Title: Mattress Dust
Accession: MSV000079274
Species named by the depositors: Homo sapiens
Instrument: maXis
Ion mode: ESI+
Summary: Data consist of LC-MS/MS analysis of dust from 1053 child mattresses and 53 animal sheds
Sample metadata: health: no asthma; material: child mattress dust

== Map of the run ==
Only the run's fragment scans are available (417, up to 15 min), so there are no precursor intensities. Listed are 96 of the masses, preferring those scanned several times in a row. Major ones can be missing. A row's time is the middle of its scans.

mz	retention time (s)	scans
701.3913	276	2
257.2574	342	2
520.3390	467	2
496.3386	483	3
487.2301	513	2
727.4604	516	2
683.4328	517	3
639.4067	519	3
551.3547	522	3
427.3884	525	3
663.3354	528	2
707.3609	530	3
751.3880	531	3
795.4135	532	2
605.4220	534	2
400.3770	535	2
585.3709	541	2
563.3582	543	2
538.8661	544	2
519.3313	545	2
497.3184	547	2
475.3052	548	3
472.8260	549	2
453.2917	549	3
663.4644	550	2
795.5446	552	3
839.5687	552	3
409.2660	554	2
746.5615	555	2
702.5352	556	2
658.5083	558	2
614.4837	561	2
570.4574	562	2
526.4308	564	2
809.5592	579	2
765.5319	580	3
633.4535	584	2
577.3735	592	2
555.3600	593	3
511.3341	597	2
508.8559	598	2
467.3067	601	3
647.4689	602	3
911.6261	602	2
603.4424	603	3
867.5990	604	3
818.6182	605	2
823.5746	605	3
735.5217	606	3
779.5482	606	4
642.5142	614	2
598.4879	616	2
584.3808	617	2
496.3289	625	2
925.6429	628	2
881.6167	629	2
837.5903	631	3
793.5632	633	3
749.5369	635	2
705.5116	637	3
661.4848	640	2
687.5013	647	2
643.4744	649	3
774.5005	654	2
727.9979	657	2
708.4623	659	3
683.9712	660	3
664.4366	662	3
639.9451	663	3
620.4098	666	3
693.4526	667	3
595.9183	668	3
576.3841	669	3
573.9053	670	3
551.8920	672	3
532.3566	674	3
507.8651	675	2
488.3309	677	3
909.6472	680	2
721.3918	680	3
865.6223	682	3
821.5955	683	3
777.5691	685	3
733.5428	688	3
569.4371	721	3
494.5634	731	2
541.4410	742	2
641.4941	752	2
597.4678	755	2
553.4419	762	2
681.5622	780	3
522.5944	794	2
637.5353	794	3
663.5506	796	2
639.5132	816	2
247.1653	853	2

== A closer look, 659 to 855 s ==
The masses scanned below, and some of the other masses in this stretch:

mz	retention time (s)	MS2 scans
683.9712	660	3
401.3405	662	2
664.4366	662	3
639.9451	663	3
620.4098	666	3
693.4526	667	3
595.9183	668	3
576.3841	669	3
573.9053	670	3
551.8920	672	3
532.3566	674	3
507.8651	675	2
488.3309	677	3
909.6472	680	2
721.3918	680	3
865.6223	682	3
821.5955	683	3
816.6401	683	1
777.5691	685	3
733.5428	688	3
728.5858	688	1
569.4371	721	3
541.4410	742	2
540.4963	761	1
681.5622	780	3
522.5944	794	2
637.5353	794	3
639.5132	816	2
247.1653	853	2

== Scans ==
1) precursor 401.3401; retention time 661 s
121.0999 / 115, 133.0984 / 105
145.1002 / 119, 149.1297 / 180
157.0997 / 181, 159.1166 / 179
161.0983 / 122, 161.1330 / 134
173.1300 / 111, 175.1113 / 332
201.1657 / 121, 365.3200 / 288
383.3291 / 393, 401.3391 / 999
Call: Ion formula C27H45O2+; adduct and structure open. Likely class: Steroids and steroid derivatives.
Candidates for C27H44O2 [M+H]+, with the chance of each:
  7-Oxocholesterol, CC(C)CCCC(C)C1CCC2C3C(=O)C=C4CC(O)CCC4(C)C3CCC12C (0.26)
  alfacalcidol, C=C1C(=CC=C2CCCC3(C)C2CCC3C(C)CCCC(C)C)CC(O)CC1O (0.08)
  cholesta-5,7-dien-3beta,24S-diol, CC(C)C(O)CCC(C)C1CCC2C3=CC=C4CC(O)CCC4(C)C3CCC21C (0.04)
  something else (0.62)
Fragment ions:
  401.3391 precursor
  383.3291 C27H43O+ loss of H2O
  365.3200 C27H41+ loss of 2 H2O
  201.1657 C15H21+
  175.1113 C12H15O+
  161.1330 C12H17+
  159.1166 C12H15+
  157.0997 C12H13+
  145.1002 C11H13+
  121.0999 C9H13+

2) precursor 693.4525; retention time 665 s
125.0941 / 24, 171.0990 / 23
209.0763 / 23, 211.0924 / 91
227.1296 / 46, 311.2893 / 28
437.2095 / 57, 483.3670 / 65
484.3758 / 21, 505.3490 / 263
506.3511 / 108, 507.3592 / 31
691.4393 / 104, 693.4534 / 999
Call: Ion formula probably C37H66NaO10+.
Fragment ions:
  693.4534 precursor
  437.2095 C21H34NaO8+
  227.1296 C12H19O4+
  211.0924 C9H16NaO4+
  209.0763 C9H14NaO4+
  171.0990 C7H16NaO3+
  125.0941 C6H14NaO+

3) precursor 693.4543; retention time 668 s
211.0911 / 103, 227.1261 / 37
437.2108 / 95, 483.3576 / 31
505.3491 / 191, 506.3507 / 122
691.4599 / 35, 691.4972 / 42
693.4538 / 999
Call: Ion formula probably C37H66NaO10+.
Fragment ions:
  693.4538 precursor
  483.3576 C24H51O9+
  437.2108 C21H34NaO8+

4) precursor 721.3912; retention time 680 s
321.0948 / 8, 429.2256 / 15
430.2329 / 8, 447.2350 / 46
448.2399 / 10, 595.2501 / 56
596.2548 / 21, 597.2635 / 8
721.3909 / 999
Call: Tentative formulas, best first: C42H57O10+ 0.17. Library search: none.

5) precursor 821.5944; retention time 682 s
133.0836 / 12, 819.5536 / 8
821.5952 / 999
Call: Ion formula C42H86NaO13+; adduct and structure open. Another ion of the same compound would help confirm this.

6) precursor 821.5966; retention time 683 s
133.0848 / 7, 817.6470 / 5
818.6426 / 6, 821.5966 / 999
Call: Ion formula C42H86NaO13+; adduct and structure open. Another ion of the same compound would help confirm this.

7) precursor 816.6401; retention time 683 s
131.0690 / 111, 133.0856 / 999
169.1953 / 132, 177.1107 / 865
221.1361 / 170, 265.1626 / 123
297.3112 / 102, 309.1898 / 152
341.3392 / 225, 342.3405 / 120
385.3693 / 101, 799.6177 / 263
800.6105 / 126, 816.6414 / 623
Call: Tentatively CCCCCCCCCCCCCCCCCCOCCOCCOCCOCCOCCOCCOCCOCCOCCOCCOCCOCCO or a related isomer (C42H86O13, [M+NH4]+).
Candidates for C42H86O13 [M+NH4]+, with the chance of each:
  CCCCCCCCCCCCCCCCCCOCCOCCOCCOCCOCCOCCOCCOCCOCCOCCOCCOCCO (0.40)
  CC(CCC(COCCOCCOCCOCCOCCOCCOCCOCCOCCOCCOCCOCCO)C(C)CC(C)(C)C)CC(C)(C)C (0.03)
  something else (0.57)
Fragment ions:
  816.6414 precursor
  800.6105 C41H86NO13+ loss of CH4
  799.6177 C42H87O13+ loss of NH3
  385.3693 C24H49O3+
  342.3405 C21H44NO2+
  341.3392 C22H45O2+
  309.1898 C14H29O7+
  265.1626 C12H25O6+
  221.1361 C10H21O5+
  169.1953 C12H25+
  133.0856 C6H13O3+
  131.0690 C6H11O3+

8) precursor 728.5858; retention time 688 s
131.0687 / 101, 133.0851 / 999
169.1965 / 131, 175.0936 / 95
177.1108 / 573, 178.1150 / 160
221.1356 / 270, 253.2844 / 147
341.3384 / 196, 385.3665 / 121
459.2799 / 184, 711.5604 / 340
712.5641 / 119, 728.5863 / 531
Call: Tentatively CCCCCCCCCCCCCCCCCCOCCOCCOCCOCCOCCOCCOCCOCCOCCOCCO or a related isomer (C38H78O11, [M+NH4]+). This scan alone may not settle the call.
Candidates for C38H78O11 [M+NH4]+, with the chance of each:
  CCCCCCCCCCCCCCCCCCOCCOCCOCCOCCOCCOCCOCCOCCOCCOCCO (0.31)
  something else (0.69)
Fragment ions:
  728.5863 precursor
  711.5604 C38H79O11+ loss of NH3
  459.2799 C20H43O11+
  385.3665 C24H49O3+
  341.3384 C22H45O2+
  169.1965 C12H25+
  131.0687 C6H11O3+

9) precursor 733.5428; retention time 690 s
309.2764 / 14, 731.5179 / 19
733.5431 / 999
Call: Comes out with scan 8, and together they fit one molecule, C38H78O11, as [M+NH4]+ there and [M+Na]+ here. So this ion is probably C38H78NaO11+.

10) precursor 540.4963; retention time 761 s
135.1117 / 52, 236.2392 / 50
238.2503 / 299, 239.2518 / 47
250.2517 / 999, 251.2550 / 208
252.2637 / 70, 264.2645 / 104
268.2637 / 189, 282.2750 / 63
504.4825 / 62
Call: Ion formula C33H66NO4+; adduct and structure open.
Fragment ions:
  504.4825 C33H62NO2+ loss of 2 H2O
  268.2637 C17H34NO+
  250.2517 C17H32N+
  238.2503 C16H32N+
  236.2392 C16H30N+

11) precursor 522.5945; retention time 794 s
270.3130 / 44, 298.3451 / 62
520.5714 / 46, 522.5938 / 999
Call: Ion formula C36H76N+; adduct and structure open. Likely class: Organonitrogen compounds.
Fragment ions:
  522.5938 precursor
  298.3451 C20H44N+
  270.3130 C18H40N+

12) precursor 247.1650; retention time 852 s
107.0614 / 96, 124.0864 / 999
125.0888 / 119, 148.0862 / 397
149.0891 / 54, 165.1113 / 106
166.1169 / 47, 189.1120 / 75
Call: Ion formula probably C12H19N6+.
Fragment ions:
  189.1120 C10H13N4+ loss of C2H6N2
  148.0862 C8H10N3+ loss of C4H9N3
  124.0864 C6H10N3+
  107.0614 C6H7N2+

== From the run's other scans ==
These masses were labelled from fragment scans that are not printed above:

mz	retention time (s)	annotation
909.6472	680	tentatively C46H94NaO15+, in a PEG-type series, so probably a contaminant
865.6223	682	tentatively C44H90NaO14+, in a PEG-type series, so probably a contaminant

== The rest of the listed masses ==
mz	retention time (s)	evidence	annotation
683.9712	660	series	probably an ethoxylated polymer, in a series 44.026 Da apart in neutral mass
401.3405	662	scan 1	C27H45O2+
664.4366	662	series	probably an ethoxylated polymer, in a series 44.026 Da apart in neutral mass
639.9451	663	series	probably an ethoxylated polymer, in a series 44.026 Da apart in neutral mass
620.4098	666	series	probably an ethoxylated polymer, in a series 44.026 Da apart in neutral mass
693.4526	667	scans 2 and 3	tentatively C37H66NaO10+
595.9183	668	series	probably an ethoxylated polymer, in a series 44.026 Da apart in neutral mass
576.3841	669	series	probably an ethoxylated polymer, in a series 44.026 Da apart in neutral mass
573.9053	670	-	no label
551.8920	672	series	probably an ethoxylated polymer, in a series 44.026 Da apart in neutral mass
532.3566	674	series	probably an ethoxylated polymer, in a series 44.026 Da apart in neutral mass
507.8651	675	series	probably an ethoxylated polymer, in a series 44.026 Da apart in neutral mass
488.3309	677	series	probably an ethoxylated polymer, in a series 44.026 Da apart in neutral mass
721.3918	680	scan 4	no label
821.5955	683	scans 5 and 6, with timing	probably [M+Na]+ of the molecule that gives 816.6401 (C42H86O13), usually a lab contaminant
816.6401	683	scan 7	tentatively CCCCCCCCCCCCCCCCCCOCCOCCOCCOCCOCCOCCOCCOCCOCCOCCOCCOCCO or an isomer, C42H86O13 [M+NH4]+, usually a lab contaminant
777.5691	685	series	probably an ethoxylated polymer, in a series 44.026 Da apart in neutral mass
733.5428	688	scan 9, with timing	probably [M+Na]+ of the molecule that gives 728.5858 (C38H78O11), usually a lab contaminant
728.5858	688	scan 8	tentatively CCCCCCCCCCCCCCCCCCOCCOCCOCCOCCOCCOCCOCCOCCOCCOCCO or an isomer, C38H78O11 [M+NH4]+, usually a lab contaminant
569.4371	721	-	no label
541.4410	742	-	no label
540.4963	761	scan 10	C33H66NO4+
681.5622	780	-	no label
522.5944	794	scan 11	C36H76N+
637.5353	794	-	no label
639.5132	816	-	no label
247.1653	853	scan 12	tentatively C12H19N6+

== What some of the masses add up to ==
- At 683 s, 2 masses probably come from one molecule, tentatively CCCCCCCCCCCCCCCCCCOCCOCCOCCOCCOCCOCCOCCOCCOCCOCCOCCOCCO or an isomer (C42H86O13), usually a lab contaminant: 816.6401 [M+NH4]+ and 821.5955 [M+Na]+.
- At 688 s, 2 masses probably come from one molecule, tentatively CCCCCCCCCCCCCCCCCCOCCOCCOCCOCCOCCOCCOCCOCCOCCOCCO or an isomer (C38H78O11), usually a lab contaminant: 728.5858 [M+NH4]+ and 733.5428 [M+Na]+.